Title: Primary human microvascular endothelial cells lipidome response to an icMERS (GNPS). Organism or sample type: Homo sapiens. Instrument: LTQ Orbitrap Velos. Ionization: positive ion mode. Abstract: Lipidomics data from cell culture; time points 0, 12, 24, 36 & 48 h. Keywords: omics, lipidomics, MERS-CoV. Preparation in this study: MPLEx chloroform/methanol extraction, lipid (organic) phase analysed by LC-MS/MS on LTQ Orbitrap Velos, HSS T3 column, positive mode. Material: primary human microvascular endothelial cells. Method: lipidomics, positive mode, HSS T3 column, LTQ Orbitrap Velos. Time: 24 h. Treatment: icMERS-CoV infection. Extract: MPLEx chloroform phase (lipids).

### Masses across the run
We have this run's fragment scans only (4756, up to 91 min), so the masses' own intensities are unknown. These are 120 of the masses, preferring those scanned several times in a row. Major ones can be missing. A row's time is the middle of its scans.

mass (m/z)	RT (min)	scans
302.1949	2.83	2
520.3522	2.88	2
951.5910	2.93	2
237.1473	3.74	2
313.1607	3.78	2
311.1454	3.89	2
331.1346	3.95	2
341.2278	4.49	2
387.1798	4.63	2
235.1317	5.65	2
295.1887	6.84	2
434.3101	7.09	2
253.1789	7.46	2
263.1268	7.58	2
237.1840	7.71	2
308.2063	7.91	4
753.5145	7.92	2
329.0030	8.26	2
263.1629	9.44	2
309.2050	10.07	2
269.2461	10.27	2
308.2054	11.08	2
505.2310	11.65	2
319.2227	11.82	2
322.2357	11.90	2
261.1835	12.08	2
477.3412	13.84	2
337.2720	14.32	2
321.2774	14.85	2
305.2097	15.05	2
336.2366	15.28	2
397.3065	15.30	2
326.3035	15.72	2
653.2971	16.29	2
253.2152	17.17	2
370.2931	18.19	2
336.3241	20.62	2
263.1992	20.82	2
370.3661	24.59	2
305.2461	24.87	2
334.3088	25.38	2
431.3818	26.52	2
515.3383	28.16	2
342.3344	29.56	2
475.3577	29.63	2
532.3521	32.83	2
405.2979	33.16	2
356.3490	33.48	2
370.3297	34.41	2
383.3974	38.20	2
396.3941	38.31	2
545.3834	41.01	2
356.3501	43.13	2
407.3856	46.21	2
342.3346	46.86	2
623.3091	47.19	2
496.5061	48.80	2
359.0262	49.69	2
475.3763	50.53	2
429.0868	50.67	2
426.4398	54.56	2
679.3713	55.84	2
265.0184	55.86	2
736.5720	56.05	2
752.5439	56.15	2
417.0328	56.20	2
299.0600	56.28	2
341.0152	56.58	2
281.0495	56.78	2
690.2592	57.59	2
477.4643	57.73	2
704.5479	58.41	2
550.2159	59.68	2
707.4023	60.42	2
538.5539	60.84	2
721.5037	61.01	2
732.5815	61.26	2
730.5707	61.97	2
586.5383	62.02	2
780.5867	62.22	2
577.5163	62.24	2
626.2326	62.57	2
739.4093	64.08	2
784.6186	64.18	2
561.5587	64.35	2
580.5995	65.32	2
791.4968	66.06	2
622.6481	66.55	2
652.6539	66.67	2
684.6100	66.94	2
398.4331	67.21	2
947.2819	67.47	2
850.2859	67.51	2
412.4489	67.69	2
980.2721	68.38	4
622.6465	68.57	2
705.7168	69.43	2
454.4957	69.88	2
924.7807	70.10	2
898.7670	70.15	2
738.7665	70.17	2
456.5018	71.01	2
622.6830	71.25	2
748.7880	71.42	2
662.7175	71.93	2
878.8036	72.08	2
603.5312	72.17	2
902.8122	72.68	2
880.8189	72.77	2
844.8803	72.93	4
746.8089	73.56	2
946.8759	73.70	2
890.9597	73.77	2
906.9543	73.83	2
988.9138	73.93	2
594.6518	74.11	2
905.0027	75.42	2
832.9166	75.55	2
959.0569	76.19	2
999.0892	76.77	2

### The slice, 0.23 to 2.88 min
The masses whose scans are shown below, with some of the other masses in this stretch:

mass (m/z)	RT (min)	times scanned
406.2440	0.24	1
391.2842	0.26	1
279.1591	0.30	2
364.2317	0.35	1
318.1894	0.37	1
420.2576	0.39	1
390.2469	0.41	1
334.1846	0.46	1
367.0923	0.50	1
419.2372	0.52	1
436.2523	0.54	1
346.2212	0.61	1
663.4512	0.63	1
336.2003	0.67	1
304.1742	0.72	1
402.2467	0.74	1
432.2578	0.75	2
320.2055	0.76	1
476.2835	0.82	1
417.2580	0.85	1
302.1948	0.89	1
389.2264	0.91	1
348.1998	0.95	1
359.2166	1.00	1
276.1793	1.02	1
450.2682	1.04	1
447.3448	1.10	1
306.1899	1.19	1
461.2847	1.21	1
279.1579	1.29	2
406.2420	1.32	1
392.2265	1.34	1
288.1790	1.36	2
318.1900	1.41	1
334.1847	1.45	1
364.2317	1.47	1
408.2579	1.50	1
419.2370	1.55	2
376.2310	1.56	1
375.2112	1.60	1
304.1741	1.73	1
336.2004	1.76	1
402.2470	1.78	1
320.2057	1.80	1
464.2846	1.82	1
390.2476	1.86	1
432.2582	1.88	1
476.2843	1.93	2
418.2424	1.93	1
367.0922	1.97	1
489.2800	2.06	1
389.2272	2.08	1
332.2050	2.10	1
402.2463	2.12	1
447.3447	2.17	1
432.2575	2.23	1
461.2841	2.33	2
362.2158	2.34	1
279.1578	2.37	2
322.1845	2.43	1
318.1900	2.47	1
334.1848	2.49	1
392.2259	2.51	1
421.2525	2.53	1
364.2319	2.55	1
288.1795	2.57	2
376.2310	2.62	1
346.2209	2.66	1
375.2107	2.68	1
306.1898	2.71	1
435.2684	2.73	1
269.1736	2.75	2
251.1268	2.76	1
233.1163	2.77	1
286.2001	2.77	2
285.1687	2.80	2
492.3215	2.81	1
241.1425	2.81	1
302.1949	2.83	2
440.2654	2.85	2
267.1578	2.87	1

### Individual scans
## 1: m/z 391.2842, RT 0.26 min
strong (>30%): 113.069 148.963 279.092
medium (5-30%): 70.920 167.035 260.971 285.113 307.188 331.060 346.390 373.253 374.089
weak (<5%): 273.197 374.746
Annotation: Tentative composition C24H39O4+. A better scan would help confirm this. Some main peaks are unassigned, so the spectrum may be mixed.

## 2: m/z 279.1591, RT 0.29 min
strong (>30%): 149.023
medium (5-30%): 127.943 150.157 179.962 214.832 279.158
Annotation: C16H23O4+; most likely C16H22O4 as [M+H]+. No structure assigned. (p = 0.85). Class: Benzene and substituted derivatives. A better scan would help confirm this.
Assigned peaks: 279.158 = C16H23O4+ (precursor); 149.023 = C8H5O3+
Candidates for C16H22O4 [M+H]+, with the chance of each: 17% Octyl hydrogen phthalate, CCCCCCCCOC(=O)c1ccccc1C(=O)O; 4% Diisobutyl phthalate, CC(C)COC(=O)c1ccccc1C(=O)OCC(C)C; 4% Dibutyl phthalate, CCCCOC(=O)c1ccccc1C(=O)OCCCC; 75% not listed

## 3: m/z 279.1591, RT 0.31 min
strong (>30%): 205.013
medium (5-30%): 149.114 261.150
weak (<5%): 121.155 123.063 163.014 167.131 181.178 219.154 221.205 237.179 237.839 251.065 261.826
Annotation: Tentative composition C16H23O4+. A better scan would help confirm this. Some main peaks are unassigned, so the spectrum may be mixed.

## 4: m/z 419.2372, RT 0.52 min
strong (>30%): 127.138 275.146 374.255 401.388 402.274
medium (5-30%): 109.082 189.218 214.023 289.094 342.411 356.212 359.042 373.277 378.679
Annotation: Not annotated.

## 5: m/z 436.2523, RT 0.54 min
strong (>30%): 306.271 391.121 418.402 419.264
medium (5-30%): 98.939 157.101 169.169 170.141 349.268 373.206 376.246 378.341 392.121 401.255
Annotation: Low-mass fragments fit 169.169 C10H21N2+, 157.101 C12H13+.

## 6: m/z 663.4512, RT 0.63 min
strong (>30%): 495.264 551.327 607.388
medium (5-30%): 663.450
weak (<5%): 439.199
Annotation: Likely Tris(2,4-di-tert-butylphenyl)phosphate, CC(C)(C)c1ccc(OP(=O)(Oc2ccc(C(C)(C)C)cc2C(C)(C)C)Oc2ccc(C(C)(C)C)cc2C(C)(C)C)c(C(C)(C)C)c1 or a close isomer (C42H63O4P, [M+H]+). (p = 0.75). Class: Organic phosphoric acids and derivatives.
Assigned peaks: 663.450 = C42H64O4P+ (precursor); 607.388 = C38H56O4P+ loss of C4H8; 551.327 = C34H48O4P+; 495.264 = C30H40O4P+
Candidates for C42H63O4P [M+H]+, with the chance of each: 40% Tris(2,4-di-tert-butylphenyl)phosphate, CC(C)(C)c1ccc(OP(=O)(Oc2ccc(C(C)(C)C)cc2C(C)(C)C)Oc2ccc(C(C)(C)C)cc2C(C)(C)C)c(C(C)(C)C)c1; 4% tris(3,5-ditert-butylphenyl) phosphate, CC(C)(C)c1cc(OP(=O)(Oc2cc(C(C)(C)C)cc(C(C)(C)C)c2)Oc2cc(C(C)(C)C)cc(C(C)(C)C)c2)cc(C(C)(C)C)c1; 56% not listed

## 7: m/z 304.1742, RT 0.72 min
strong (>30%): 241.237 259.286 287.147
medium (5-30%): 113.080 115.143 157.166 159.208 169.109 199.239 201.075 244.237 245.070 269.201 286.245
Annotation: Tentative composition C14H26NO6+. Some main peaks are unassigned, so the spectrum may be mixed.

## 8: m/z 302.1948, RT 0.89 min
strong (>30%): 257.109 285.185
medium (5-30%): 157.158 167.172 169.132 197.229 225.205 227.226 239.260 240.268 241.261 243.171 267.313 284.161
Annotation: Tentative composition C15H28NO5+. Some main peaks are unassigned, so the spectrum may be mixed.

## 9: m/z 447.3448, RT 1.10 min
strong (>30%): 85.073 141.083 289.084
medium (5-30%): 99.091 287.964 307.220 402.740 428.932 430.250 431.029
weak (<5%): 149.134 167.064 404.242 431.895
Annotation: Tentative composition C28H47O4+. A better scan would help confirm this. Some main peaks are unassigned, so the spectrum may be mixed.

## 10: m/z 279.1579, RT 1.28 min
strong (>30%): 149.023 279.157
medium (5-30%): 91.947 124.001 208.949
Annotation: C16H23O4+; most likely C16H22O4 as [M+H]+. No structure assigned. (p = 0.78). Class: Benzene and substituted derivatives.
Assigned peaks: 279.157 = C16H23O4+ (precursor); 149.023 = C8H5O3+

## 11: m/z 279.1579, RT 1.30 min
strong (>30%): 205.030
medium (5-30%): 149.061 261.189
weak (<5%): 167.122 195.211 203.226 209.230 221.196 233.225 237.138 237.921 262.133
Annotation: Ion formula C16H23O4+; adduct and structure open. A better scan would help confirm this. Some main peaks are unassigned, so the spectrum may be mixed.

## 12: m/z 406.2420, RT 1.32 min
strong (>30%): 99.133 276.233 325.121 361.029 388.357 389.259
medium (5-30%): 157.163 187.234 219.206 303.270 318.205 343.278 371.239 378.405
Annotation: Not annotated.

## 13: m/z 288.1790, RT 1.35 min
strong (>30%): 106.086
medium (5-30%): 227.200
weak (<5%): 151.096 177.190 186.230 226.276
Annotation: Tentative composition C14H26NO5+. (p = 0.84).
Assigned peaks: 151.096 = C6H15O4+; 106.086 = C4H12NO2+

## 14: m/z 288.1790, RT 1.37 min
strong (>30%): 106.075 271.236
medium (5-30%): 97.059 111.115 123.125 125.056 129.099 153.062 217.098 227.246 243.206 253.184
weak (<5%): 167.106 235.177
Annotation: Tentative composition C14H26NO5+. A better scan would help confirm this. Some main peaks are unassigned, so the spectrum may be mixed.

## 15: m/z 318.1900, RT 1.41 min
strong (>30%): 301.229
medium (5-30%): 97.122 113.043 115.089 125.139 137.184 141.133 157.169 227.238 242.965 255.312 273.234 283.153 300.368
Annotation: Tentative composition C15H28NO6+. A better scan would help confirm this. Some main peaks are unassigned, so the spectrum may be mixed.

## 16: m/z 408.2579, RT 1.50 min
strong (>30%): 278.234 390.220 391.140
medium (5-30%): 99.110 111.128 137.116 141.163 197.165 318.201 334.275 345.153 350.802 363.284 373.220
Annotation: No confident match or formula.

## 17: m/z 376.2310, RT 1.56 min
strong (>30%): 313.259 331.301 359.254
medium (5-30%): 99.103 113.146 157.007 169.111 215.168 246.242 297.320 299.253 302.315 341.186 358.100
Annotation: Tentative composition C18H34NO7+. A better scan would help confirm this.

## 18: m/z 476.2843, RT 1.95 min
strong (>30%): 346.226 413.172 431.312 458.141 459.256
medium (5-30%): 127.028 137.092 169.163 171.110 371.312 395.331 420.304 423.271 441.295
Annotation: Unknown.

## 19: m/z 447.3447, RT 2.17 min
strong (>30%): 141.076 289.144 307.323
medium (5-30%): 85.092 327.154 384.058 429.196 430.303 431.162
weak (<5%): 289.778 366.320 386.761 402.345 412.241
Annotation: Tentative composition C28H47O4+. A better scan would help confirm this. Some main peaks are unassigned, so the spectrum may be mixed.

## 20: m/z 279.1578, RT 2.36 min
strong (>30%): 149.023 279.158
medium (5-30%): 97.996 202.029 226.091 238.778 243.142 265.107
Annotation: C16H23O4+; most likely C16H22O4 as [M+H]+. No structure assigned. (p = 0.92).
Assigned peaks: 279.158 = C16H23O4+ (precursor); 149.023 = C8H5O3+
Candidates for C16H22O4 [M+H]+, with the chance of each: 28% Diisobutyl phthalate, CC(C)COC(=O)c1ccccc1C(=O)OCC(C)C; 7% Octyl hydrogen phthalate, CCCCCCCCOC(=O)c1ccccc1C(=O)O; 5% Dibutyl phthalate, CCCCOC(=O)c1ccccc1C(=O)OCCCC; 60% not listed

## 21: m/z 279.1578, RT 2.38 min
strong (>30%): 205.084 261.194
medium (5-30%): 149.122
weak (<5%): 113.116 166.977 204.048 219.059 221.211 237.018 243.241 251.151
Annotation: Tentative composition C16H23O4+.

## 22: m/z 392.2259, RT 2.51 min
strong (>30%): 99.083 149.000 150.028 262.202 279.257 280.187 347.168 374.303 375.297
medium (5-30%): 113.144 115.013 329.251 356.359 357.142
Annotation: Neutral losses: C2H7N to 347.168.

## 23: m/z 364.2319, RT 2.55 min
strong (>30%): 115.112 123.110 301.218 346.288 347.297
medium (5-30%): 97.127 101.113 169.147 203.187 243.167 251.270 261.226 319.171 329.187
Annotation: Low-mass fragments fit 115.112 C7H15O+.

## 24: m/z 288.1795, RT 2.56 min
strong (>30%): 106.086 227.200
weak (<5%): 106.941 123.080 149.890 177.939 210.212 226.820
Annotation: Tentative composition C14H26NO5+. A better scan would help confirm this. (p = 0.70).
Assigned peaks: 123.080 = C8H11O+; 106.086 = C4H12NO2+

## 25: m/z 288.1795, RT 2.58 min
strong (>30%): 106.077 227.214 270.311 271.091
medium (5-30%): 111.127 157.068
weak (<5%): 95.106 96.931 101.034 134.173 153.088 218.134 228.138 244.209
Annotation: Tentative composition C14H26NO5+. A better scan would help confirm this. Some main peaks are unassigned, so the spectrum may be mixed.

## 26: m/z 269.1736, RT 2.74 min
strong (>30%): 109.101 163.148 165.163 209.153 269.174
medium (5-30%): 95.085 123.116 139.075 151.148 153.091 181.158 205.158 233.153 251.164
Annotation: Ion formula C15H25O4+; adduct and structure open. (p = 0.99).
Assigned peaks: 269.174 = C15H25O4+ (precursor); 251.164 = C15H23O3+ loss of H2O; 233.153 = C15H21O2+ loss of 2 H2O; 209.153 = C13H21O2+ loss of C2H4O2; 205.158 = C14H21O+ loss of CH2O2 + H2O; 181.158 = C12H21O+ loss of C3H4O3; 165.163 = C12H21+; 163.148 = C12H19+; 153.091 = C9H13O2+; 151.148 = C11H19+; 139.075 = C8H11O2+; 123.116 = C9H15+; 109.101 = C8H13+; 95.085 = C7H11+

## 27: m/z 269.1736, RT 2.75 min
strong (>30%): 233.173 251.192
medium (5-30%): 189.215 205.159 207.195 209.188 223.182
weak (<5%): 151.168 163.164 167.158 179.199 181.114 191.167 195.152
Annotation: Ion formula C15H25O4+; adduct and structure open. A better scan would help confirm this. Some main peaks are unassigned, so the spectrum may be mixed.

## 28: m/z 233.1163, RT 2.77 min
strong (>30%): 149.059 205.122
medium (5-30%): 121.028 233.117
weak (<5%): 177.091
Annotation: [M+H-H2O]+ of C14H18O4; a weak lead is 5-(4-ethoxyphenyl)-3-methyl-5-oxopentanoic acid, CCOc1ccc(C(=O)CC(C)CC(=O)O)cc1 or something close to it. (p = 0.52). Class: Organooxygen compounds.
Assigned peaks: 233.117 = C14H17O3+ (precursor); 205.122 = C13H17O2+ loss of CO; 149.059 = C9H9O2+ loss of C5H8O; 121.028 = C7H5O2+
Candidates for C14H18O4 [M+H-H2O]+, with the chance of each: 30% 5-(4-ethoxyphenyl)-3-methyl-5-oxopentanoic acid, CCOc1ccc(C(=O)CC(C)CC(=O)O)cc1; 70% not listed

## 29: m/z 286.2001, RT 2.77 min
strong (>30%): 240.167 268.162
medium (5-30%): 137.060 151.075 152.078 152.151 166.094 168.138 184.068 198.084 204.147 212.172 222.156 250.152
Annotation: Tentative composition C15H28NO4+. A better scan would help confirm this. Some main peaks are unassigned, so the spectrum may be mixed.

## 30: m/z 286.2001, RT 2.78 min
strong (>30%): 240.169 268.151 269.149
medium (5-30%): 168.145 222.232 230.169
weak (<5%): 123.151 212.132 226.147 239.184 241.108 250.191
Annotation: Tentative composition C15H28NO4+. A better scan would help confirm this. Some main peaks are unassigned, so the spectrum may be mixed.

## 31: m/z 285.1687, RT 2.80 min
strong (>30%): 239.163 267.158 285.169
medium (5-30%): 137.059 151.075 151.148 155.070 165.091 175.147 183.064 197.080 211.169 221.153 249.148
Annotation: Ion formula C15H25O5+; adduct and structure open. (p = 1.00).
Assigned peaks: 285.169 = C15H25O5+ (precursor); 267.158 = C15H23O4+ loss of H2O; 249.148 = C15H21O3+ loss of 2 H2O; 239.163 = C14H23O3+ loss of CH2O2; 221.153 = C14H21O2+ loss of CH2O2 + H2O; 211.169 = C13H23O2+ loss of C2H2O3; 197.080 = C10H13O4+ loss of C5H12O; 183.064 = C9H11O4+; 175.147 = C13H19+; 165.091 = C10H13O2+; 155.070 = C8H11O3+; 151.148 = C11H19+; 151.075 = C9H11O2+; 137.059 = C8H9O2+

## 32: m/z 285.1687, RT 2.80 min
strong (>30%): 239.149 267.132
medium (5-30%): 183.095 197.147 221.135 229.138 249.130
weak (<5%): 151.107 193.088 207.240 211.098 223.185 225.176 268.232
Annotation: Ion formula C15H25O5+; adduct and structure open. A better scan would help confirm this. Some main peaks are unassigned, so the spectrum may be mixed.

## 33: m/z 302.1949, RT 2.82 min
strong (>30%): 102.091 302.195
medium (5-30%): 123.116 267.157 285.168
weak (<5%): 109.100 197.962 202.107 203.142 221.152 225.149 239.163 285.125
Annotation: Ion formula C15H28NO5+; adduct and structure open. (p = 0.99).
Assigned peaks: 302.195 = C15H28NO5+ (precursor); 285.168 = C15H25O5+ loss of NH3; 267.157 = C15H23O4+ loss of H2O + NH3; 239.163 = C14H23O3+ loss of CH5NO2; 225.149 = C13H21O3+ loss of C2H7NO2; 221.152 = C14H21O2+; 203.142 = C14H19O+; 202.107 = C9H16NO4+; 123.116 = C9H15+; 109.100 = C8H13+

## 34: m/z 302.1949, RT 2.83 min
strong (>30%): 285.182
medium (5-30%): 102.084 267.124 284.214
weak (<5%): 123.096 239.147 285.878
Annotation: Ion formula C15H28NO5+; adduct and structure open. Another ion of the same compound would help confirm this. Some main peaks are unassigned, so the spectrum may be mixed.

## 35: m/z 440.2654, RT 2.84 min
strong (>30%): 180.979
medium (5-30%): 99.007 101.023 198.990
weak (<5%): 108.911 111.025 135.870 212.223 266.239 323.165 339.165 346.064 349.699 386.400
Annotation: Likely Docusate, CCCCC(CC)COC(=O)CC(C(=O)OCC(CC)CCCC)S(=O)(=O)O or a close isomer (C20H38O7S, [M+NH4]+). (p = 0.83). Class: Fatty Acyls.
Assigned peaks: 198.990 = C4H7O7S+; 180.979 = C4H5O6S+; 101.023 = C4H5O3+; 99.007 = C4H3O3+
Candidates for C20H38O7S [M+NH4]+, with the chance of each: 40% Docusate, CCCCC(CC)COC(=O)CC(C(=O)OCC(CC)CCCC)S(=O)(=O)O; 8% 1,4-dioctoxy-1,4-dioxobutane-2-sulfonic acid, CCCCCCCCOC(=O)CC(C(=O)OCCCCCCCC)S(=O)(=O)O; 6% CCCC(C)C(CC)OC(=O)CC(C(=O)OC(CC)C(C)CCC)S(=O)(=O)O; 5% 1,4-di(octan-2-yloxy)-1,4-dioxobutane-2-sulfonic acid, CCCCCCC(C)OC(=O)CC(C(=O)OC(C)CCCCCC)S(=O)(=O)O; 4% 1,4-di(octan-3-yloxy)-1,4-dioxobutane-2-sulfonic acid, CCCCCC(CC)OC(=O)CC(C(=O)OC(CC)CCCCC)S(=O)(=O)O; 37% not listed

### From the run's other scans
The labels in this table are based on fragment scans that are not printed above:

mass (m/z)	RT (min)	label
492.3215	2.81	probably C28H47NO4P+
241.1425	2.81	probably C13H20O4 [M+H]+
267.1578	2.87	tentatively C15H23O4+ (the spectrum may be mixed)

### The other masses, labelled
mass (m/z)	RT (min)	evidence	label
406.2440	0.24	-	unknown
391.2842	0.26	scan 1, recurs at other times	tentatively C24H39O4+ (the spectrum may be mixed) (perhaps background, or a peak's tail)
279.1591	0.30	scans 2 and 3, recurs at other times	probably C16H22O4 [M+H]+ (perhaps background, or a peak's tail)
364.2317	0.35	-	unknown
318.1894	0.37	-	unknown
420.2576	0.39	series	likely a PEG-type polymer or detergent, one of a series 44.026 Da apart in neutral mass
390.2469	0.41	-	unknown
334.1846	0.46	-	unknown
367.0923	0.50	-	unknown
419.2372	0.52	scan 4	unknown
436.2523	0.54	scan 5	unknown
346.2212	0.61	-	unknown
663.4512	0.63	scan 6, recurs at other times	likely Tris(2,4-di-tert-butylphenyl)phosphate or an isomer, C42H63O4P [M+H]+, usually a lab contaminant (perhaps background, or a peak's tail)
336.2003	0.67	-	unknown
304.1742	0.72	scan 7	tentatively C14H26NO6+ (the spectrum may be mixed)
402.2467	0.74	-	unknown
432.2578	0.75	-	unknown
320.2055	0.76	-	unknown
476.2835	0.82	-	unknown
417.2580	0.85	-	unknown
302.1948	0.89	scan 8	tentatively C15H28NO5+ (the spectrum may be mixed)
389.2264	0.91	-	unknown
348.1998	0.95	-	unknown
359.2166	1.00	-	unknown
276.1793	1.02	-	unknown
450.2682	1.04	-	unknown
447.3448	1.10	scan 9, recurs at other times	tentatively C28H47O4+ (the spectrum may be mixed) (perhaps background, or a peak's tail)
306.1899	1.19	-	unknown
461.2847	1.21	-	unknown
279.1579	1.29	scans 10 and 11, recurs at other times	probably C16H22O4 [M+H]+ (perhaps background, or a peak's tail)
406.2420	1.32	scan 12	unknown
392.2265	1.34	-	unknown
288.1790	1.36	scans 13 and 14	tentatively C14H26NO5+, in a PEG-type series, so probably a contaminant
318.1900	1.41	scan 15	tentatively C15H28NO6+ (the spectrum may be mixed)
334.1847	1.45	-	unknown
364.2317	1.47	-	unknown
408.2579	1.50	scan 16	unknown
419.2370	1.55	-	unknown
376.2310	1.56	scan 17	tentatively C18H34NO7+, in a PEG-type series, so probably a contaminant
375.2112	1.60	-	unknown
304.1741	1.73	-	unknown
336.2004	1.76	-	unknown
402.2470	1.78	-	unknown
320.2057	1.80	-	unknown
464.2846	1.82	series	likely a PEG-type polymer or detergent, one of a series 44.026 Da apart in neutral mass
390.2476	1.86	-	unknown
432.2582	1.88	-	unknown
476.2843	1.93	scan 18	unknown
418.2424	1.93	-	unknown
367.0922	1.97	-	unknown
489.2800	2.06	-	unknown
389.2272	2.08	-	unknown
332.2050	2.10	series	likely a PEG-type polymer or detergent, one of a series 44.026 Da apart in neutral mass
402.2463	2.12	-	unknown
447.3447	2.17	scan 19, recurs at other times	tentatively C28H47O4+ (the spectrum may be mixed) (perhaps background, or a peak's tail)
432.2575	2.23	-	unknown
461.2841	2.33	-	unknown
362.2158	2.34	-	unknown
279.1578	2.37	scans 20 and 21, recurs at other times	probably C16H22O4 [M+H]+ (perhaps background, or a peak's tail)
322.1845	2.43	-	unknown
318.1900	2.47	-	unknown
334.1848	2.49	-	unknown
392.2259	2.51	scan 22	unknown
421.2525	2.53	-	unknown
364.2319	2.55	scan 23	unknown
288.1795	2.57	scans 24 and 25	tentatively C14H26NO5+, in a PEG-type series, so probably a contaminant
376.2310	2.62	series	likely a PEG-type polymer or detergent, one of a series 44.026 Da apart in neutral mass
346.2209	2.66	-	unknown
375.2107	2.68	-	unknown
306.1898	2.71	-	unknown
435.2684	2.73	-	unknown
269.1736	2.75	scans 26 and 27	C15H25O4+
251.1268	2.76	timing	probably [M+H]+ of the molecule that gives 233.1163 (C14H18O4)
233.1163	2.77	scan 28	tentatively 5-(4-ethoxyphenyl)-3-methyl-5-oxopentanoic acid or an isomer, C14H18O4 [M+H-H2O]+
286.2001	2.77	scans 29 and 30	tentatively C15H28NO4+ (the spectrum may be mixed)
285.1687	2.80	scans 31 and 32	C15H25O5+
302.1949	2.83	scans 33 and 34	C15H28NO5+
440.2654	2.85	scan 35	likely Docusate or an isomer, C20H38O7S [M+NH4]+, usually a lab contaminant

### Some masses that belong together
- At 2.77 min, 2 masses probably come from one molecule, tentatively 5-(4-ethoxyphenyl)-3-methyl-5-oxopentanoic acid or an isomer (C14H18O4): 233.1163 [M+H-H2O]+ and 251.1268 [M+H]+.